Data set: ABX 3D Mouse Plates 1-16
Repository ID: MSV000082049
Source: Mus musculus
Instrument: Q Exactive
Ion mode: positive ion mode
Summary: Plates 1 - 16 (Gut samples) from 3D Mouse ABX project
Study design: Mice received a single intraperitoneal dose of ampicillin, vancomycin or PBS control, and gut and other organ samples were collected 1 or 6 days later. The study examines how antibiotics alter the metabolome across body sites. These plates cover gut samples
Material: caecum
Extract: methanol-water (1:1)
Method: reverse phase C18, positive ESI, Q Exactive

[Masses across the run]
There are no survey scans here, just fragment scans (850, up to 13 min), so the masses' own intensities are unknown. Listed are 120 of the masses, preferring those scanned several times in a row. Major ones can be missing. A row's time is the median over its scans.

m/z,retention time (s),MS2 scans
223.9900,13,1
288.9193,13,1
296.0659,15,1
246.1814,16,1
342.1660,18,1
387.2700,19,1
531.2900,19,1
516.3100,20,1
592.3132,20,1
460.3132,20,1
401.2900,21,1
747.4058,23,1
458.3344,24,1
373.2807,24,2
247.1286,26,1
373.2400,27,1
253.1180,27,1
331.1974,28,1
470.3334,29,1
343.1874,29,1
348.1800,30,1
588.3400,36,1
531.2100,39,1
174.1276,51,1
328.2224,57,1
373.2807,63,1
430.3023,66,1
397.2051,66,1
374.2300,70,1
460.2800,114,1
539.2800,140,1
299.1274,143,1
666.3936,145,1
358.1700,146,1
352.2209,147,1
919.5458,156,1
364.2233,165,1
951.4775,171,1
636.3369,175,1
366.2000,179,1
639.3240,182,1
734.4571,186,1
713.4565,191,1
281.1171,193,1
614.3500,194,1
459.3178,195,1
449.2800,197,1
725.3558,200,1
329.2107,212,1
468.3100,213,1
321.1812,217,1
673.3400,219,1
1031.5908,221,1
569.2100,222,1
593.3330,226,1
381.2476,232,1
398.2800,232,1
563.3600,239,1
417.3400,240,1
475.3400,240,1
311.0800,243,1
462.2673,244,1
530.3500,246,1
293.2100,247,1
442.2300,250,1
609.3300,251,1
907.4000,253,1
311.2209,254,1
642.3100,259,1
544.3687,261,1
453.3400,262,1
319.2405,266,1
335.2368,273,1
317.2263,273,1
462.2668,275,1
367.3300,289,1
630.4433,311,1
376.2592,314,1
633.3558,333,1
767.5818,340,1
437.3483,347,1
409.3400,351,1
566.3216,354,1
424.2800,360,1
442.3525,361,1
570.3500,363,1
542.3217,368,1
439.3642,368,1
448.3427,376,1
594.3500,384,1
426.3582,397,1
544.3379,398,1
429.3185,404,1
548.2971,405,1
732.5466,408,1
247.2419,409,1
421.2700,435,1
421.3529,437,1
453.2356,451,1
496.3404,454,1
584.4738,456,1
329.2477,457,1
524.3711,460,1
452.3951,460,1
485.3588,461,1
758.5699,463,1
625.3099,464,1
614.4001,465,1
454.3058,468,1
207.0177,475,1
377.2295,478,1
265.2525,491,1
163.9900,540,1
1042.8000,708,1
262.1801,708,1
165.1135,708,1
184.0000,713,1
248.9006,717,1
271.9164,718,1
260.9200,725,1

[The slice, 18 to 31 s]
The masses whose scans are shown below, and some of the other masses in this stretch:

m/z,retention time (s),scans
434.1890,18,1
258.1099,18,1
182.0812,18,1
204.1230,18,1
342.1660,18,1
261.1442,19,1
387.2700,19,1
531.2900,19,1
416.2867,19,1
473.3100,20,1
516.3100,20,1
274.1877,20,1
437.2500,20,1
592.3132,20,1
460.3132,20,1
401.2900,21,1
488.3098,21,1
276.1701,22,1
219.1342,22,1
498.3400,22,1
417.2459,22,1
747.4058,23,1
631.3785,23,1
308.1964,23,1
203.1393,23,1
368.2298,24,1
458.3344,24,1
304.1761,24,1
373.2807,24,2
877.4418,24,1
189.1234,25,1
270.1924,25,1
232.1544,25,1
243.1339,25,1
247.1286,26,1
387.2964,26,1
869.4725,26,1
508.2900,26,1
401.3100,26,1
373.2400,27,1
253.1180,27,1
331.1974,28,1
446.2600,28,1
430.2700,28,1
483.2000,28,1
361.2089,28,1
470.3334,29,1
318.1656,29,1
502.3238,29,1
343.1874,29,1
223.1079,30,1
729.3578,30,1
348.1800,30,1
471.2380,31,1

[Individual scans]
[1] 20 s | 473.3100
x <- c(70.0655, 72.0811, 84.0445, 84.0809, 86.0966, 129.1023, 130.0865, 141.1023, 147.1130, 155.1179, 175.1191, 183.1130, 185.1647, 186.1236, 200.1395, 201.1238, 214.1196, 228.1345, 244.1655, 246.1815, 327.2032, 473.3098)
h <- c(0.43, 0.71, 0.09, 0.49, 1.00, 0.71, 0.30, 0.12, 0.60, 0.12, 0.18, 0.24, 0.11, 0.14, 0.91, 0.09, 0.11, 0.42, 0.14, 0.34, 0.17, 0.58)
C21H41N6O6+; most likely C21H40N6O6 as [M+H]+. No structure assigned. Estimated probability 0.97. Class: Polypeptides.
Assigned peaks: 473.3098 C21H41N6O6+ precursor; 327.2032 C15H27N4O4+ loss of C6H14N2O2; 246.1815 C11H24N3O3+; 244.1655 C11H22N3O3+; 228.1345 C10H18N3O3+; 214.1196 C9H16N3O3+; 201.1238 C9H17N2O3+; 200.1395 C9H18N3O2+; 186.1236 C8H16N3O2+; 185.1647 C10H21N2O+; 183.1130 C9H15N2O2+; 175.1191 C6H15N4O2+; 155.1179 C8H15N2O+; 147.1130 C6H15N2O2+; 141.1023 C7H13N2O+; 130.0865 C6H12NO2+; 129.1023 C6H13N2O+; 86.0966 C5H12N+; 84.0809 C5H10N+; 84.0445 C4H6NO+; 72.0811 C4H10N+; 70.0655 C4H8N+
Structure candidates for C21H40N6O6 [M+H]+, most likely first: 0.17 CC(C)CC(NC(=O)C(N)CC(N)=O)C(=O)NC(C(=O)NC(CCCCN)C(=O)O)C(C)C (in silico); 0.05 CCC(C)C(NC(=O)C(N)CC(N)=O)C(=O)NC(C(=O)NC(CCCCN)C(=O)O)C(C)C (in silico); 0.78 something else

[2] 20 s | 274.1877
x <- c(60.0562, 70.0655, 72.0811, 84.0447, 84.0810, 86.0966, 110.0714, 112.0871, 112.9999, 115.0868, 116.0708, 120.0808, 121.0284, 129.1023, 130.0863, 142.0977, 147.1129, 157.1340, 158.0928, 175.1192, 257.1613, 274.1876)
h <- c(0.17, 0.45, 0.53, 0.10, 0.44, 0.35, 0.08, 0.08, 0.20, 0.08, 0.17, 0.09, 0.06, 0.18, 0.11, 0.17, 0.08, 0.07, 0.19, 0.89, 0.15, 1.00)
C11H24N5O3+; most likely C11H23N5O3 as [M+H]+. No structure assigned. Estimated probability 0.95. Class: Carboxylic acids and derivatives.
Assigned peaks: 274.1876 C11H24N5O3+ precursor; 257.1613 C11H21N4O3+ loss of NH3; 175.1192 C6H15N4O2+ loss of C5H9NO; 158.0928 C6H12N3O2+ loss of C5H12N2O; 157.1340 C8H17N2O+ loss of C3H7N3O2; 147.1129 C6H15N2O2+ loss of C5H9N3O; 142.0977 C6H12N3O+ loss of C5H12N2O2; 130.0863 C6H12NO2+ loss of C5H12N4O; 129.1023 C6H13N2O+ loss of C5H11N3O2; 121.0284 C7H5O2+; 120.0808 C8H10N+; 116.0708 C5H10NO2+ loss of C6H14N4O; 115.0868 C5H11N2O+ loss of C6H13N3O2; 112.0871 C5H10N3+ loss of C6H14N2O3; 110.0714 C5H8N3+ loss of C6H16N2O3; 86.0966 C5H12N+ loss of C6H12N4O3; 84.0810 C5H10N+ loss of C6H14N4O3; 84.0447 C4H6NO+ loss of C7H18N4O2; 72.0811 C4H10N+; 70.0655 C4H8N+
Structure candidates for C11H23N5O3 [M+H]+, most likely first: 0.06 Arg-Val, CC(C)C(NC(=O)C(N)CCCNC(=N)N)C(=O)O; 0.04 Valylarginine, CC(C)C(N)C(=O)NC(CCCNC(=N)N)C(=O)O; 0.90 something else

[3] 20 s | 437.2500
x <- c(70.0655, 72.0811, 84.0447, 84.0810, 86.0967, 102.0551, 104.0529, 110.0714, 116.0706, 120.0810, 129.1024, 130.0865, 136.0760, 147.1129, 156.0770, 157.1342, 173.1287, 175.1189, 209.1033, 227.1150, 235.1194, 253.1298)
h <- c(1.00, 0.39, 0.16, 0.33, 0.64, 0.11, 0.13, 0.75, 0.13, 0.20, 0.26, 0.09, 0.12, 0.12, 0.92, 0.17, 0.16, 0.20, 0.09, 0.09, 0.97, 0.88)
C20H33N6O5+; most likely C20H32N6O5 as [M+H]+. No structure assigned. Estimated probability 0.93. Class: Polypeptides.
Assigned peaks: 253.1298 C11H17N4O3+ loss of C9H16N2O2; 235.1194 C11H15N4O2+; 227.1150 C9H15N4O3+; 209.1033 C9H13N4O2+; 175.1189 C6H15N4O2+; 173.1287 C8H17N2O2+; 157.1342 C8H17N2O+; 156.0770 C6H10N3O2+; 147.1129 C6H15N2O2+; 136.0760 C8H10NO+; 130.0865 C6H12NO2+; 129.1024 C6H13N2O+; 120.0810 C8H10N+; 116.0706 C5H10NO2+; 110.0714 C5H8N3+; 102.0551 C4H8NO2+; 86.0967 C5H12N+; 84.0810 C5H10N+; 84.0447 C4H6NO+; 72.0811 C4H10N+; 70.0655 C4H8N+

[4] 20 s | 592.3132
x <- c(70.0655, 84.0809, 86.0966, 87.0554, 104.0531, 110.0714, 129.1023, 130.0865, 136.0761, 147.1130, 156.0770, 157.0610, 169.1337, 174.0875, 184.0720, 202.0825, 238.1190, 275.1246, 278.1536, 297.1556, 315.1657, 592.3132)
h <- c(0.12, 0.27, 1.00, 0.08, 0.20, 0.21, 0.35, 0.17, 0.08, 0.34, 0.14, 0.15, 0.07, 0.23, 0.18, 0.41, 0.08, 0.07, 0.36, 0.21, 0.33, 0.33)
C24H46N7O8S+; most likely C24H45N7O8S as [M+H]+. No structure assigned. Estimated probability 0.99. Class: Polypeptides.
Assigned peaks: 592.3132 C24H46N7O8S+ precursor; 315.1657 C13H23N4O5+; 238.1190 C11H16N3O3+; 202.0825 C7H12N3O4+; 174.0875 C6H12N3O3+; 169.1337 C9H17N2O+; 157.0610 C6H9N2O3+; 156.0770 C6H10N3O2+; 147.1130 C6H15N2O2+; 136.0761 C8H10NO+; 130.0865 C6H12NO2+; 129.1023 C6H13N2O+; 110.0714 C5H8N3+; 104.0531 C4H10NS+; 87.0554 C3H7N2O+; 86.0966 C5H12N+; 84.0809 C5H10N+; 70.0655 C4H8N+
Structure candidates for C24H45N7O8S [M+H]+, most likely first: 0.44 CCC(C)C(NC(=O)C(CO)NC(=O)C(N)CC(N)=O)C(=O)NC(CCSC)C(=O)NC(CCCCN)C(=O)O; 0.56 something else

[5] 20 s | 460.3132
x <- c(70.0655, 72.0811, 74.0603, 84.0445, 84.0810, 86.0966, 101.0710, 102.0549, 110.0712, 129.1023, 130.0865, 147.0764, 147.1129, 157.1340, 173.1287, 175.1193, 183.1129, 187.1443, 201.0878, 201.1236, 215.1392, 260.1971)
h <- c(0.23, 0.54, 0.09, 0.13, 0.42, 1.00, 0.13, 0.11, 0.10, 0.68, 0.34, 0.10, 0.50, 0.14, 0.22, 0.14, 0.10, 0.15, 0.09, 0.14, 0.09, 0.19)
C21H42N5O6+; most likely C21H41N5O6 as [M+H]+. No structure assigned. Estimated probability 0.93. Class: Polypeptides.
Assigned peaks: 260.1971 C12H26N3O3+; 215.1392 C10H19N2O3+; 201.1236 C9H17N2O3+; 201.0878 C8H13N2O4+; 187.1443 C9H19N2O2+; 183.1129 C9H15N2O2+; 175.1193 C6H15N4O2+; 173.1287 C8H17N2O2+; 157.1340 C8H17N2O+; 147.1129 C6H15N2O2+; 147.0764 C5H11N2O3+; 130.0865 C6H12NO2+; 129.1023 C6H13N2O+; 110.0712 C5H8N3+; 102.0549 C4H8NO2+; 101.0710 C4H9N2O+; 86.0966 C5H12N+; 84.0810 C5H10N+; 84.0445 C4H6NO+; 74.0603 C3H8NO+; 72.0811 C4H10N+; 70.0655 C4H8N+
Structure candidates for C21H41N5O6 [M+H]+, most likely first: 0.06 CC(C)CC(N)C(=O)NC(C(=O)NC(C(=O)NC(CCCCN)C(=O)O)C(C)C)C(C)O (in silico); 0.04 CC(C)CC(NC(=O)C(NC(=O)C(N)C(C)C)C(C)O)C(=O)NC(CCCCN)C(=O)O (in silico); 0.90 something else

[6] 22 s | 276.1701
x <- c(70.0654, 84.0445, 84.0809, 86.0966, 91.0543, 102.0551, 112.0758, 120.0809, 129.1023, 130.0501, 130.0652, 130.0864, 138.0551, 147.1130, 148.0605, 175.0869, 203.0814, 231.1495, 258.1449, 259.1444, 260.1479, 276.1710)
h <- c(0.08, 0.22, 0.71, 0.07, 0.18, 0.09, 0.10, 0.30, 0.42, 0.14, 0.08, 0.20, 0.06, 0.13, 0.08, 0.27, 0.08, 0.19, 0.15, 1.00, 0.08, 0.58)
The ion is C15H22N3O2+. Estimated probability 1.00. Class: Carboxylic acids and derivatives.
Assigned peaks: 276.1710 C15H22N3O2+ precursor; 259.1444 C15H19N2O2+ loss of NH3; 231.1495 C14H19N2O+ loss of CH3NO; 203.0814 C11H11N2O2+ loss of C4H11N; 175.0869 C10H11N2O+ loss of C5H11NO; 147.1130 C6H15N2O2+ loss of C9H7N; 138.0551 C7H8NO2+ loss of C8H14N2; 130.0864 C6H12NO2+ loss of C9H10N2; 130.0652 C9H8N+ loss of C6H14N2O2; 129.1023 C6H13N2O+ loss of C9H9NO; 120.0809 C8H10N+ loss of C7H12N2O2; 112.0758 C6H10NO+ loss of C9H12N2O; 102.0551 C4H8NO2+ loss of C11H14N2; 91.0543 C7H7+ loss of C8H15N3O2; 86.0966 C5H12N+ loss of C10H10N2O2; 84.0809 C5H10N+ loss of C10H12N2O2; 84.0445 C4H6NO+ loss of C11H16N2O; 70.0654 C4H8N+
Structure candidates for C15H21N3O2 [M+H]+, most likely first: 0.41 3-(4-aminobutyl)-6-benzylpiperazine-2,5-dione, NCCCCC1NC(=O)C(Cc2ccccc2)NC1=O; 0.59 something else

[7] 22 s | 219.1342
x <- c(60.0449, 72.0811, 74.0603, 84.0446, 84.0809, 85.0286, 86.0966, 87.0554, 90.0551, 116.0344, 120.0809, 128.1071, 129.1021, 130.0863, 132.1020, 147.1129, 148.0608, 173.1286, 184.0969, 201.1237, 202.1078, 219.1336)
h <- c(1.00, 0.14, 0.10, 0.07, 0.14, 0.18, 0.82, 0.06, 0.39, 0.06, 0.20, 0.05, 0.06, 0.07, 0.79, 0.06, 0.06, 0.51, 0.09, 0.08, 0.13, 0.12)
Tentative: Serylleucine (C9H18N2O4, [M+H]+), CC(C)CC(NC(=O)C(N)CO)C(=O)O, or a close isomer. Alternative with the same formula: Ser-Ile (CCC(C)C(NC(=O)C(N)CO)C(=O)O). Class: Organic acids and derivatives > Carboxylic acids and derivatives.
Assigned peaks: 219.1336 C9H19N2O4+ precursor; 202.1078 C9H16NO4+ loss of NH3; 201.1237 C9H17N2O3+ loss of H2O; 184.0969 C9H14NO3+ loss of H2O + NH3; 173.1286 C8H17N2O2+ loss of CH2O2; 132.1020 C6H14NO2+ loss of C3H5NO2; 128.1071 C7H14NO+ loss of C2H5NO3; 90.0551 C3H8NO2+ loss of C6H11NO2; 87.0554 C3H7N2O+ loss of C6H12O3; 86.0966 C5H12N+ loss of C4H7NO4; 72.0811 C4H10N+ loss of C5H9NO4; 60.0449 C2H6NO+ loss of C7H13NO3

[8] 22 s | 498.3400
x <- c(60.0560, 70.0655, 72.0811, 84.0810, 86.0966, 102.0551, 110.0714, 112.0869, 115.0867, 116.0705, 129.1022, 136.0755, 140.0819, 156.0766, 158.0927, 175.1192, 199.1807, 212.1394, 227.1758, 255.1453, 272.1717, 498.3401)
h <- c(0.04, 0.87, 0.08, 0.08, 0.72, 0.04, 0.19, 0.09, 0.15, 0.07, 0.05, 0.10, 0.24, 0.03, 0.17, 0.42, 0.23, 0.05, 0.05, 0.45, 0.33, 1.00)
The ion is C23H44N7O5+. Estimated probability 1.00. Class: Polypeptides.
Assigned peaks: 498.3401 C23H44N7O5+ precursor; 272.1717 C11H22N5O3+; 255.1453 C11H19N4O3+; 227.1758 C12H23N2O2+; 212.1394 C10H18N3O2+; 199.1807 C11H23N2O+; 175.1192 C6H15N4O2+; 158.0927 C6H12N3O2+; 140.0819 C6H10N3O+; 136.0755 C8H10NO+; 129.1022 C6H13N2O+; 116.0705 C5H10NO2+; 115.0867 C5H11N2O+; 112.0869 C5H10N3+; 110.0714 C5H8N3+; 102.0551 C4H8NO2+; 86.0966 C5H12N+; 84.0810 C5H10N+; 72.0811 C4H10N+; 70.0655 C4H8N+

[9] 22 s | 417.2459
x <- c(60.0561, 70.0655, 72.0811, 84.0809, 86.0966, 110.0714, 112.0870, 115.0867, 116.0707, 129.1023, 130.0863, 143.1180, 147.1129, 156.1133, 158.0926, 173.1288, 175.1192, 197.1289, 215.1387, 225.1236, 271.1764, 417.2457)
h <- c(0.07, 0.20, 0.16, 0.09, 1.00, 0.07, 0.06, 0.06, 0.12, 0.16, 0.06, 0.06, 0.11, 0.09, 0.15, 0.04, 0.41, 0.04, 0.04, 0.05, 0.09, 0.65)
C17H33N6O6+; most likely C17H32N6O6 as [M+H]+. No structure assigned. Estimated probability 0.97. Class: Polypeptides.
Assigned peaks: 417.2457 C17H33N6O6+ precursor; 271.1764 C12H23N4O3+ loss of C5H10N2O3; 225.1236 C11H17N2O3+ loss of C6H16N4O3; 215.1387 C10H19N2O3+; 197.1289 C10H17N2O2+; 175.1192 C6H15N4O2+; 173.1288 C8H17N2O2+; 158.0926 C6H12N3O2+; 156.1133 C7H14N3O+; 147.1129 C6H15N2O2+; 143.1180 C7H15N2O+; 130.0863 C6H12NO2+; 129.1023 C6H13N2O+; 116.0707 C5H10NO2+; 115.0867 C5H11N2O+; 112.0870 C5H10N3+; 110.0714 C5H8N3+; 86.0966 C5H12N+; 84.0809 C5H10N+; 72.0811 C4H10N+; 70.0655 C4H8N+

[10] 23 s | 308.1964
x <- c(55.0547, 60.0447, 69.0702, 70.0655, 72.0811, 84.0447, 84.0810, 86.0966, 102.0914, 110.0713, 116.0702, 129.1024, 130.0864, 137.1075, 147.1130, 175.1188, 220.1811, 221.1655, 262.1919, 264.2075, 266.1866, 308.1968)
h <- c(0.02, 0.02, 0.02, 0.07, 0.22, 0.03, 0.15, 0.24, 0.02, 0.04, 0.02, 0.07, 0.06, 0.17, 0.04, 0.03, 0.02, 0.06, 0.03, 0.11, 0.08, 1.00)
Ion formula probably C16H26N3O3+. Possibly formed in the source. Estimated probability 0.70.
Assigned peaks: 308.1968 C16H26N3O3+ precursor; 266.1866 C14H24N3O2+ loss of C2H2O; 264.2075 C15H26N3O+ loss of CO2; 262.1919 C15H24N3O+ loss of CH2O2; 221.1655 C13H21N2O+ loss of C3H5NO2; 220.1811 C13H22N3+ loss of C3H4O3; 147.1130 C6H15N2O2+ loss of C10H11NO; 137.1075 C8H13N2+ loss of C8H13NO3; 130.0864 C6H12NO2+ loss of C10H14N2O; 129.1024 C6H13N2O+ loss of C10H13NO2; 116.0702 C5H10NO2+ loss of C11H16N2O; 110.0713 C5H8N3+ loss of C11H18O3; 102.0914 C5H12NO+; 86.0966 C5H12N+; 84.0810 C5H10N+; 84.0447 C4H6NO+; 72.0811 C4H10N+; 70.0655 C4H8N+; 69.0702 C5H9+; 60.0447 C2H6NO+; 55.0547 C4H7+

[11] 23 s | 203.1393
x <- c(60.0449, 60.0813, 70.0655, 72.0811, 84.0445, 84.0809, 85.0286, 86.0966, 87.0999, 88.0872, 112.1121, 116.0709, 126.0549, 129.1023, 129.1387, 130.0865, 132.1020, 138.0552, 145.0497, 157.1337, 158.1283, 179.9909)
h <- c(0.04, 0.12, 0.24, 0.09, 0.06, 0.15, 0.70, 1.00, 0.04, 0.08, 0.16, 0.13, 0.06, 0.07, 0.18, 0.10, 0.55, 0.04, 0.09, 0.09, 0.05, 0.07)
C9H19N2O3+; most likely C9H18N2O3 as [M+H]+. No structure assigned. Estimated probability 0.93. Class: Carboxylic acids and derivatives.
Assigned peaks: 157.1337 C8H17N2O+ loss of CH2O2; 132.1020 C6H14NO2+ loss of C3H5NO; 130.0865 C6H12NO2+ loss of C3H7NO; 129.1387 C7H17N2+ loss of C2H2O3; 129.1023 C6H13N2O+ loss of C3H6O2; 126.0549 C6H8NO2+; 116.0709 C5H10NO2+ loss of C4H9NO; 112.1121 C7H14N+ loss of C2H5NO3; 86.0966 C5H12N+ loss of C4H7NO3; 85.0286 C4H5O2+ loss of C5H14N2O; 84.0809 C5H10N+ loss of C4H9NO3; 84.0445 C4H6NO+ loss of C5H13NO2; 72.0811 C4H10N+ loss of C5H9NO3; 70.0655 C4H8N+ loss of C5H11NO3; 60.0813 C3H10N+ loss of C6H9NO3; 60.0449 C2H6NO+ loss of C7H13NO2
Structure candidates for C9H18N2O3 [M+H]+, most likely first: 0.13 Ala-Ile, CCC(C)C(NC(=O)C(C)N)C(=O)O; 0.04 Ala-Leu, CC(C)CC(NC(=O)C(C)N)C(=O)O; 0.83 something else

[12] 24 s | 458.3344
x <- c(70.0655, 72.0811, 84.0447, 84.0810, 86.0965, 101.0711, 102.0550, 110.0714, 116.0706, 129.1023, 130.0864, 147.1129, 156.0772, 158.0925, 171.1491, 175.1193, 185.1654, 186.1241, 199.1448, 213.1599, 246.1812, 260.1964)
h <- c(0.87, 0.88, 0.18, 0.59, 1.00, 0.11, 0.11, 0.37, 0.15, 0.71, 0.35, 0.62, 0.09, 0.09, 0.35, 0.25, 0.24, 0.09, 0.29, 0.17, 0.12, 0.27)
C22H44N5O5+; most likely C22H43N5O5 as [M+H]+. No structure assigned. Estimated probability 0.91. Class: Polypeptides.
Assigned peaks: 260.1964 C12H26N3O3+ loss of C10H18N2O2; 246.1812 C11H24N3O3+; 213.1599 C11H21N2O2+; 199.1448 C10H19N2O2+; 186.1241 C8H16N3O2+; 185.1654 C10H21N2O+; 175.1193 C6H15N4O2+; 171.1491 C9H19N2O+; 158.0925 C6H12N3O2+; 156.0772 C6H10N3O2+; 147.1129 C6H15N2O2+; 130.0864 C6H12NO2+; 129.1023 C6H13N2O+; 116.0706 C5H10NO2+; 110.0714 C5H8N3+; 102.0550 C4H8NO2+; 101.0711 C4H9N2O+; 86.0965 C5H12N+; 84.0810 C5H10N+; 84.0447 C4H6NO+; 72.0811 C4H10N+; 70.0655 C4H8N+
Structure candidates for C22H43N5O5 [M+H]+, most likely first: 0.08 CC(C)CC(NC(=O)C(NC(=O)C(N)C(C)C)C(C)C)C(=O)NC(CCCCN)C(=O)O (in silico); 0.03 CCC(C)C(NC(=O)C(NC(=O)C(N)C(C)C)C(C)C)C(=O)NC(CCCCN)C(=O)O (in silico); 0.89 something else

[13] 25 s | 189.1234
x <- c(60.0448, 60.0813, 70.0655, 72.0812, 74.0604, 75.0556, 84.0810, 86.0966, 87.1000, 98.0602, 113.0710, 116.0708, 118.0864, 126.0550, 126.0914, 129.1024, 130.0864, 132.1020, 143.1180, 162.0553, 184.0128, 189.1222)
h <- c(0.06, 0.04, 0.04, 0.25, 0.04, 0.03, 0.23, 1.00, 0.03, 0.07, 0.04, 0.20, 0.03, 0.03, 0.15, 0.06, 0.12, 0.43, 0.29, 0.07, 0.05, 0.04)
Tentative: Gly-Ile (C8H16N2O3, [M+H]+), CCC(C)C(NC(=O)CN)C(=O)O, or a close isomer. Compound class: Organic acids and derivatives > Carboxylic acids and derivatives.
Assigned peaks: 189.1222 C8H17N2O3+ precursor; 143.1180 C7H15N2O+ loss of CH2O2; 132.1020 C6H14NO2+ loss of C2H3NO; 130.0864 C6H12NO2+ loss of C2H5NO; 129.1024 C6H13N2O+ loss of C2H4O2; 126.0914 C7H12NO+ loss of CH5NO2; 126.0550 C6H8NO2+; 118.0864 C5H12NO2+ loss of C3H5NO; 116.0708 C5H10NO2+ loss of C3H7NO; 86.0966 C5H12N+ loss of C3H5NO3; 84.0810 C5H10N+ loss of C3H7NO3; 75.0556 C2H7N2O+ loss of C6H10O2; 74.0604 C3H8NO+ loss of C5H9NO2; 72.0812 C4H10N+ loss of C4H7NO3; 70.0655 C4H8N+ loss of C4H9NO3; 60.0448 C2H6NO+ loss of C6H11NO2

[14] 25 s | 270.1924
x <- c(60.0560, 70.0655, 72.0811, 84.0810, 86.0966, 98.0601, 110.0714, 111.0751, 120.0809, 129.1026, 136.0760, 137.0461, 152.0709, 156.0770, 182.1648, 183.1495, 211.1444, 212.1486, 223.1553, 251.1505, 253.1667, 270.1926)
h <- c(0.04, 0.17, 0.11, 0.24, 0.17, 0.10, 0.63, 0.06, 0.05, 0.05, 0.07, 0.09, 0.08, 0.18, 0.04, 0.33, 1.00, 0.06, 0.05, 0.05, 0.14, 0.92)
C12H24N5O2+; most likely C12H23N5O2 as [M+H]+. No structure assigned. Estimated probability 0.94. Class: Carboxylic acids and derivatives.
Assigned peaks: 270.1926 C12H24N5O2+ precursor; 253.1667 C12H21N4O2+ loss of NH3; 223.1553 C11H19N4O+ loss of CH5NO; 211.1444 C11H19N2O2+ loss of CH5N3; 183.1495 C10H19N2O+ loss of C2H5N3O; 182.1648 C10H20N3+ loss of C2H4N2O2; 156.0770 C6H10N3O2+ loss of C6H14N2; 152.0709 C8H10NO2+ loss of C4H14N4; 137.0461 C5H5N4O+; 136.0760 C8H10NO+ loss of C4H14N4O; 129.1026 C6H13N2O+ loss of C6H11N3O; 120.0809 C8H10N+ loss of C4H14N4O2; 110.0714 C5H8N3+ loss of C7H16N2O2; 98.0601 C5H8NO+ loss of C7H16N4O; 86.0966 C5H12N+ loss of C7H12N4O2; 84.0810 C5H10N+ loss of C7H14N4O2; 72.0811 C4H10N+ loss of C8H14N4O2; 70.0655 C4H8N+
Structure candidates for C12H23N5O2 [M+H]+, most likely first: 0.19 cyclo(L-Leu-Arg), CC(C)CC1NC(=O)C(CCCNC(=N)N)NC1=O; 0.07 CCC(C)C1NC(=O)C(CCCNC(=N)N)NC1=O (in silico); 0.74 something else

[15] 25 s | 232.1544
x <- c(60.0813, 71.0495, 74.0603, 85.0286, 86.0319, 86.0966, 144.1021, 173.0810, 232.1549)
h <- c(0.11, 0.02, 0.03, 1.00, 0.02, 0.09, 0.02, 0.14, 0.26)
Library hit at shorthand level: CAR 4:0 | C11H22NO4 | [M]+. Compound class: acylcarnitine.
Assigned peaks: 232.1549 C11H22NO4+ precursor; 173.0810 C8H13O4+ loss of C3H9N; 144.1021 C7H14NO2+ loss of C4H8O2; 85.0286 C4H5O2+ loss of C7H17NO2; 71.0495 C4H7O+ loss of C7H15NO3; 60.0813 C3H10N+ loss of C8H12O4

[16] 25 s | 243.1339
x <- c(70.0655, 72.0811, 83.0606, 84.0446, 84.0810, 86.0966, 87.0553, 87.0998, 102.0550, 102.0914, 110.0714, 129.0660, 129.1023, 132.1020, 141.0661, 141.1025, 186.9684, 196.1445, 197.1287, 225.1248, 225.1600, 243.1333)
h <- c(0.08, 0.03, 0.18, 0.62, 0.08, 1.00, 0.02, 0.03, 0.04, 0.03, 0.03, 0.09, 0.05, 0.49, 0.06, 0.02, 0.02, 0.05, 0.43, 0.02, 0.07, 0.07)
The ion is C11H19N2O4+. Estimated probability 1.00. Class: Carboxylic acids and derivatives.
Assigned peaks: 243.1333 C11H19N2O4+ precursor; 197.1287 C10H17N2O2+ loss of CH2O2; 141.0661 C6H9N2O2+ loss of C5H10O2; 132.1020 C6H14NO2+ loss of C5H5NO2; 129.1023 C6H13N2O+ loss of C5H6O3; 129.0660 C5H9N2O2+ loss of C6H10O2; 102.0550 C4H8NO2+ loss of C7H11NO2; 86.0966 C5H12N+ loss of C6H7NO4; 84.0810 C5H10N+ loss of C6H9NO4; 84.0446 C4H6NO+ loss of C7H13NO3; 83.0606 C4H7N2+ loss of C7H12O4; 70.0655 C4H8N+ loss of C7H11NO4

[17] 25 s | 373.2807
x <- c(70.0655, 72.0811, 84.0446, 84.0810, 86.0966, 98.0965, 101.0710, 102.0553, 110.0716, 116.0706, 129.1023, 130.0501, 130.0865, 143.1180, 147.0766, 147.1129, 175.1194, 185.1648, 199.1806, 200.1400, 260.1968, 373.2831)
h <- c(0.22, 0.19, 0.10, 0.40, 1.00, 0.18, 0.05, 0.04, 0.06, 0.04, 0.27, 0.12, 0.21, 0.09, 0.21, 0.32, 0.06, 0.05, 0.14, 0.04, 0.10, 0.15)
[M+H]+ of C18H36N4O4. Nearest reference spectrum isoleucylisoleucyllysine, C(N)(C(=O)NC(C(=O)NC(CCCCN)C(=O)O)C(C)CC)C(C)CC; the fit is partial, so an isomer is as likely. Belongs to Polypeptides.
Assigned peaks: 373.2831 C18H37N4O4+ precursor; 260.1968 C12H26N3O3+ loss of C6H11NO; 199.1806 C11H23N2O+ loss of C7H14N2O3; 147.1129 C6H15N2O2+; 130.0865 C6H12NO2+; 130.0501 C5H8NO3+; 129.1023 C6H13N2O+; 116.0706 C5H10NO2+; 110.0716 C5H8N3+; 102.0553 C4H8NO2+; 86.0966 C5H12N+; 84.0810 C5H10N+; 84.0446 C4H6NO+; 72.0811 C4H10N+; 70.0655 C4H8N+

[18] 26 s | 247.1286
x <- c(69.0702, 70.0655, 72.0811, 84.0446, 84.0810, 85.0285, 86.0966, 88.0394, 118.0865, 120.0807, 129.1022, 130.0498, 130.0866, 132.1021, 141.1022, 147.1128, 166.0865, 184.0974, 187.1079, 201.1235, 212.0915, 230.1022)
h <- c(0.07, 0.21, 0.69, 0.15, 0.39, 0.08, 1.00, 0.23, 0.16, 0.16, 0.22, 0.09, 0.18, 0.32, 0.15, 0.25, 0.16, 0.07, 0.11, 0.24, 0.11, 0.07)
The ion is C10H19N2O5+. Estimated probability 1.00. Class: Carboxylic acids and derivatives. Possibly formed in the source.
Assigned peaks: 230.1022 C10H16NO5+ loss of NH3; 212.0915 C10H14NO4+ loss of H2O + NH3; 201.1235 C9H17N2O3+ loss of CH2O2; 187.1079 C8H15N2O3+ loss of C2H4O2; 184.0974 C9H14NO3+ loss of CH5NO2; 166.0865 C9H12NO2+; 147.1128 C6H15N2O2+ loss of C4H4O3; 141.1022 C7H13N2O+ loss of C3H6O4; 132.1021 C6H14NO2+ loss of C4H5NO3; 130.0866 C6H12NO2+ loss of C4H7NO3; 130.0498 C5H8NO3+ loss of C5H11NO2; 129.1022 C6H13N2O+ loss of C4H6O4; 120.0807 C8H10N+; 118.0865 C5H12NO2+ loss of C5H7NO3; 88.0394 C3H6NO2+ loss of C7H13NO3; 86.0966 C5H12N+ loss of C5H7NO5; 85.0285 C4H5O2+ loss of C6H14N2O3; 84.0810 C5H10N+ loss of C5H9NO5; 84.0446 C4H6NO+ loss of C6H13NO4; 72.0811 C4H10N+ loss of C6H9NO5; 70.0655 C4H8N+ loss of C6H11NO5; 69.0702 C5H9+ loss of C5H10N2O5

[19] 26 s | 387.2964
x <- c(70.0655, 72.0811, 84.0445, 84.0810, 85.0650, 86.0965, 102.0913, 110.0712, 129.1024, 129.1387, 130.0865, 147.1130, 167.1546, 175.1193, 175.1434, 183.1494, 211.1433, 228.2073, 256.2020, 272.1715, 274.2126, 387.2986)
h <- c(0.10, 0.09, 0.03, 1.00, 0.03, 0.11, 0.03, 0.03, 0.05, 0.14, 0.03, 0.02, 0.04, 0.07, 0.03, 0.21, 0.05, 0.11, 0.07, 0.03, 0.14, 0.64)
C19H39N4O4+; most likely C19H38N4O4 as [M+H]+. No structure assigned. Estimated probability 0.98. Class: Carboxylic acids and derivatives.
Assigned peaks: 387.2986 C19H39N4O4+ precursor; 274.2126 C13H28N3O3+ loss of C6H11NO; 256.2020 C13H26N3O2+ loss of C6H13NO2; 228.2073 C12H26N3O+ loss of C7H13NO3; 211.1433 C11H19N2O2+ loss of C8H20N2O2; 183.1494 C10H19N2O+; 175.1193 C6H15N4O2+; 129.1387 C7H17N2+; 129.1024 C6H13N2O+; 86.0965 C5H12N+; 84.0810 C5H10N+; 72.0811 C4H10N+; 70.0655 C4H8N+

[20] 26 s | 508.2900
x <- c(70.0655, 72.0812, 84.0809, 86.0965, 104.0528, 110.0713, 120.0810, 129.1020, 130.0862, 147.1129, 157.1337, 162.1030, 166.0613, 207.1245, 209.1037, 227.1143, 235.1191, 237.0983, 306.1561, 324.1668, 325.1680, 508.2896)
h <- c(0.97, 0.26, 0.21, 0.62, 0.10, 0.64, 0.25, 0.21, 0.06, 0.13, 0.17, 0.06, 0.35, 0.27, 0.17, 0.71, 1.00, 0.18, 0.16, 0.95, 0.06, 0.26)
C23H38N7O6+; most likely C23H37N7O6 as [M+H]+. No structure assigned. Estimated probability 0.91. Class: Polypeptides.
Assigned peaks: 508.2896 C23H38N7O6+ precursor; 324.1668 C14H22N5O4+ loss of C9H16N2O2; 306.1561 C14H20N5O3+; 237.0983 C10H13N4O3+; 235.1191 C11H15N4O2+; 227.1143 C9H15N4O3+; 209.1037 C9H13N4O2+; 207.1245 C10H15N4O+; 166.0613 C7H8N3O2+; 162.1030 C9H12N3+; 157.1337 C8H17N2O+; 147.1129 C6H15N2O2+; 130.0862 C6H12NO2+; 129.1020 C6H13N2O+; 120.0810 C8H10N+; 110.0713 C5H8N3+; 86.0965 C5H12N+; 84.0809 C5H10N+; 72.0812 C4H10N+; 70.0655 C4H8N+
Structure candidates for C23H37N7O6 [M+H]+, most likely first: 0.28 CC(C)CC(NC(=O)C(C)N)C(=O)N1CCCC1C(=O)NC(Cc1c[nH]cn1)C(=O)NC(C)C(=O)O; 0.08 CCC(C)C(NC(=O)C(C)N)C(=O)N1CCCC1C(=O)NC(Cc1cnc[nH]1)C(=O)NC(C)C(=O)O (in silico); 0.64 something else

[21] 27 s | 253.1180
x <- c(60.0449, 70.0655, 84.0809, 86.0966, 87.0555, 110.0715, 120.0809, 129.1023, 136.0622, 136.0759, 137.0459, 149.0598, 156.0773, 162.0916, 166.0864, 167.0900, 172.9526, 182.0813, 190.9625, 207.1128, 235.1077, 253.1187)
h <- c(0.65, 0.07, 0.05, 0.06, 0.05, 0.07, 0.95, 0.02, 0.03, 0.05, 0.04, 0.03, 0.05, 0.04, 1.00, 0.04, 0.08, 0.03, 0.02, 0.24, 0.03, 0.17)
Neutral formula C12H16N2O4 ([M+H]+); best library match Ser-phe, SMILES NC(CO)C(=O)NC(Cc1ccccc1)C(=O)O. (Carboxylic acids and derivatives).
Assigned peaks: 253.1187 C12H17N2O4+ precursor; 235.1077 C12H15N2O3+ loss of H2O; 207.1128 C11H15N2O2+ loss of CH2O2; 166.0864 C9H12NO2+ loss of C3H5NO2; 162.0916 C10H12NO+ loss of C2H5NO3; 149.0598 C9H9O2+ loss of C3H8N2O2; 136.0759 C8H10NO+ loss of C4H7NO3; 129.1023 C6H13N2O+ loss of C6H4O3; 120.0809 C8H10N+ phenylalanine immonium; 87.0555 C3H7N2O+ loss of C9H10O3; 86.0966 C5H12N+ loss of C7H5NO4; 84.0809 C5H10N+ loss of C7H7NO4; 70.0655 C4H8N+ loss of C8H9NO4; 60.0449 C2H6NO+ loss of C10H11NO3

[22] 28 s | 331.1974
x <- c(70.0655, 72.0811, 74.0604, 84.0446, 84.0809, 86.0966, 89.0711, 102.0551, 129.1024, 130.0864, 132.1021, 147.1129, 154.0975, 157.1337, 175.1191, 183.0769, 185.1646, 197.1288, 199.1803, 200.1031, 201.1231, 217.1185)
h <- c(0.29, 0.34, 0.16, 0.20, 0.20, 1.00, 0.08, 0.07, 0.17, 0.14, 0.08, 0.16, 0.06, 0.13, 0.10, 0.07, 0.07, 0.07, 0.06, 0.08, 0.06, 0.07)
C14H27N4O5+; most likely C14H26N4O5 as [M+H]+. No structure assigned. Estimated probability 0.96.
Assigned peaks: 217.1185 C9H17N2O4+ loss of C5H10N2O; 201.1231 C9H17N2O3+ loss of C5H10N2O2; 200.1031 C8H14N3O3+ loss of C6H13NO2; 199.1803 C11H23N2O+ loss of C3H4N2O4; 197.1288 C10H17N2O2+ loss of C4H10N2O3; 185.1646 C10H21N2O+ loss of C4H6N2O4; 183.0769 C8H11N2O3+ loss of C6H16N2O2; 175.1191 C6H15N4O2+ loss of C8H12O3; 157.1337 C8H17N2O+ loss of C6H10N2O4; 154.0975 C7H12N3O+ loss of C7H15NO4; 147.1129 C6H15N2O2+ loss of C8H12N2O3; 132.1021 C6H14NO2+ loss of C8H13N3O3; 130.0864 C6H12NO2+; 129.1024 C6H13N2O+; 102.0551 C4H8NO2+; 89.0711 C3H9N2O+; 86.0966 C5H12N+; 84.0809 C5H10N+; 84.0446 C4H6NO+; 74.0604 C3H8NO+; 72.0811 C4H10N+; 70.0655 C4H8N+
Structure candidates for C14H26N4O5 [M+H]+, most likely first: 0.16 Leu-Gln-Ala, CC(C)CC(N)C(=O)NC(CCC(N)=O)C(=O)NC(C)C(=O)O; 0.06 Ile-Gln-Ala, CCC(C)C(N)C(=O)NC(CCC(N)=O)C(=O)NC(C)C(=O)O; 0.78 something else

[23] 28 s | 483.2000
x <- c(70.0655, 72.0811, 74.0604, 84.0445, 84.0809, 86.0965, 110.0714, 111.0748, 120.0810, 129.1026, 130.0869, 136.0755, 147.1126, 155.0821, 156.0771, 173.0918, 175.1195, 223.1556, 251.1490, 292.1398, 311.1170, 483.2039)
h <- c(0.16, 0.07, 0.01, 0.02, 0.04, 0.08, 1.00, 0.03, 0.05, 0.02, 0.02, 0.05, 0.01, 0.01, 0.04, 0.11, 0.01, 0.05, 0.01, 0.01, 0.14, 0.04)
C20H31N6O6S+; most likely C20H30N6O6S as [M+H]+. No structure assigned. Estimated probability 0.98. Class: Carboxylic acids and derivatives.
Assigned peaks: 483.2039 C20H31N6O6S+ precursor; 311.1170 C13H19N4O3S+ loss of C7H12N2O3; 223.1556 C11H19N4O+; 173.0918 C7H13N2O3+; 156.0771 C6H10N3O2+; 136.0755 C8H10NO+; 120.0810 C8H10N+; 110.0714 C5H8N3+; 86.0965 C5H12N+; 84.0809 C5H10N+; 72.0811 C4H10N+; 70.0655 C4H8N+
Structure candidates for C20H30N6O6S [M+H]+, most likely first: 0.23 CSCCC(NC(C)=O)C(=O)NC(Cc1cnc[nH]1)C(=O)N1CCCC1C(=O)NCC(=O)O (in silico); 0.77 something else

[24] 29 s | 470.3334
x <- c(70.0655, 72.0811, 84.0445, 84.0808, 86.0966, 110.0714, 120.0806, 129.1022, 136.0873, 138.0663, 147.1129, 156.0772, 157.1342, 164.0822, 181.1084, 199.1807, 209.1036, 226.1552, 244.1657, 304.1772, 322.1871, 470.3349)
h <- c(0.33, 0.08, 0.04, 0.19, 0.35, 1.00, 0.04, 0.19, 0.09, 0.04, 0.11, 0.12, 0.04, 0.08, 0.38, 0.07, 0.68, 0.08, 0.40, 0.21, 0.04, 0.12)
Small ions: 147.1129 C6H15N2O2+, 136.0873 C7H10N3+, 110.0714 C5H8N3+, 86.0966 C5H12N+, 84.0808 C5H10N+, 72.0811 C4H10N+, 70.0655 C4H8N+. Formula candidates: C23H44N5O5+, score 0.25. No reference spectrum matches.

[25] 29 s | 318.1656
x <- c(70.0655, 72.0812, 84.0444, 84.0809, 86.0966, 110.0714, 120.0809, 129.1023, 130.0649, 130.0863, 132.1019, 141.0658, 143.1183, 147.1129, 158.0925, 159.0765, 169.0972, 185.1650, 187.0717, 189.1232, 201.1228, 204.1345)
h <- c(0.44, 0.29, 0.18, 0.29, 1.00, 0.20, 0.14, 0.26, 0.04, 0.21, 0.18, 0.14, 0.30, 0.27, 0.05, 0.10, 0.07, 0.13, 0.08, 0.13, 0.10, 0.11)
C13H24N3O6+; most likely C13H23N3O6 as [M+H]+. No structure assigned. Estimated probability 0.96. Class: Polypeptides.
Assigned peaks: 204.1345 C8H18N3O3+ loss of C5H6O3; 201.1228 C9H17N2O3+ loss of C4H7NO3; 189.1232 C8H17N2O3+ loss of C5H7NO3; 187.0717 C7H11N2O4+ loss of C6H13NO2; 185.1650 C10H21N2O+ loss of C3H3NO5; 169.0972 C8H13N2O2+ loss of C5H11NO4; 159.0765 C6H11N2O3+ loss of C7H13NO3; 158.0925 C6H12N3O2+ loss of C7H12O4; 147.1129 C6H15N2O2+ loss of C7H9NO4; 143.1183 C7H15N2O+ loss of C6H9NO5; 141.0658 C6H9N2O2+ loss of C7H15NO4; 132.1019 C6H14NO2+ loss of C7H10N2O4; 130.0863 C6H12NO2+ loss of C7H12N2O4; 130.0649 C9H8N+; 129.1023 C6H13N2O+ loss of C7H11NO5; 120.0809 C8H10N+ loss of C5H14N2O6; 110.0714 C5H8N3+; 86.0966 C5H12N+; 84.0809 C5H10N+; 84.0444 C4H6NO+; 72.0812 C4H10N+; 70.0655 C4H8N+

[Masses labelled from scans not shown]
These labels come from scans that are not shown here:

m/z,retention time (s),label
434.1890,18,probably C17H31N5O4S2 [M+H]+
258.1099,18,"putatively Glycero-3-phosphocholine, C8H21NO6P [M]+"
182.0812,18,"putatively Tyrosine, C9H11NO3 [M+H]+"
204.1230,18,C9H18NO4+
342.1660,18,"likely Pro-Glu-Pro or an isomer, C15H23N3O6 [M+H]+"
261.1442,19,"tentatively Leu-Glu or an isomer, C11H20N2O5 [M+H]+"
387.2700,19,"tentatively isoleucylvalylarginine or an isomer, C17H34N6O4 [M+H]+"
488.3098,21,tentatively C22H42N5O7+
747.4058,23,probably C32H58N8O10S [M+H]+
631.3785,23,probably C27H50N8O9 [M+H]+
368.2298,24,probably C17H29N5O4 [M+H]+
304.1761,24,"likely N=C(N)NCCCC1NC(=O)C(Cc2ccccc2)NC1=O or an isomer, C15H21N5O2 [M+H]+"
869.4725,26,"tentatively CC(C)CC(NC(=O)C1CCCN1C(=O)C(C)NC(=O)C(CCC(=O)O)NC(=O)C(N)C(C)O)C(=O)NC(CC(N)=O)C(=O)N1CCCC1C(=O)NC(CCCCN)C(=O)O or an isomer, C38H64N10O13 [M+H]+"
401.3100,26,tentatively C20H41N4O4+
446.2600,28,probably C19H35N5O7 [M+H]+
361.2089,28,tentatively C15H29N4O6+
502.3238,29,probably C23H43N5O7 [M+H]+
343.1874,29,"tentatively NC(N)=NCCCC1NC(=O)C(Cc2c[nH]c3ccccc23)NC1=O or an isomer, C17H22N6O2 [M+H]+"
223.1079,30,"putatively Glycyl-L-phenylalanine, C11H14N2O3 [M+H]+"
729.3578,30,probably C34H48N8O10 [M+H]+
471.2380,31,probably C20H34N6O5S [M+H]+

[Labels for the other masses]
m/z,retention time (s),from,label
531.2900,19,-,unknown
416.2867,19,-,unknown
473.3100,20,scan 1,probably C21H40N6O6 [M+H]+
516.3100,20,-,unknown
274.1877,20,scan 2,probably C11H23N5O3 [M+H]+
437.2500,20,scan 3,probably C20H32N6O5 [M+H]+
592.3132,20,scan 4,probably C24H45N7O8S [M+H]+
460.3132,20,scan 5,probably C21H41N5O6 [M+H]+
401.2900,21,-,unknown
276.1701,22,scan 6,C15H22N3O2+
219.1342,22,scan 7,"tentatively Serylleucine or an isomer, C9H18N2O4 [M+H]+"
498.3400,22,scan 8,C23H44N7O5+
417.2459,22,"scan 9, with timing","probably C17H32N6O6 [M+H]+, though it may just be [M+2Na-H]+ of the molecule that gives 373.2807 (tentatively isoleucylisoleucyllysine or an isomer)"
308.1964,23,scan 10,tentatively C16H26N3O3+
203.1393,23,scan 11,probably C9H18N2O3 [M+H]+
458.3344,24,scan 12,probably C22H43N5O5 [M+H]+
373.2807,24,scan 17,"tentatively isoleucylisoleucyllysine or an isomer, C18H36N4O4 [M+H]+"
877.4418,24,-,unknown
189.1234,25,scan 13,"tentatively Gly-Ile or an isomer, C8H16N2O3 [M+H]+"
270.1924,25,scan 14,probably C12H23N5O2 [M+H]+
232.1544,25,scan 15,"putatively CAR 4:0, C11H22NO4 [M]+"
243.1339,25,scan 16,C11H19N2O4+
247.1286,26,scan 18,C10H19N2O5+
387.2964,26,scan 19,probably C19H38N4O4 [M+H]+
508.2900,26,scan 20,probably C23H37N7O6 [M+H]+
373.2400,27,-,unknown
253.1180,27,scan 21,"putatively Ser-phe, C12H16N2O4 [M+H]+"
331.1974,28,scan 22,probably C14H26N4O5 [M+H]+
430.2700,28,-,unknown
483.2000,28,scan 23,probably C20H30N6O6S [M+H]+
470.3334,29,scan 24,unknown
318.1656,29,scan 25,probably C13H23N3O6 [M+H]+
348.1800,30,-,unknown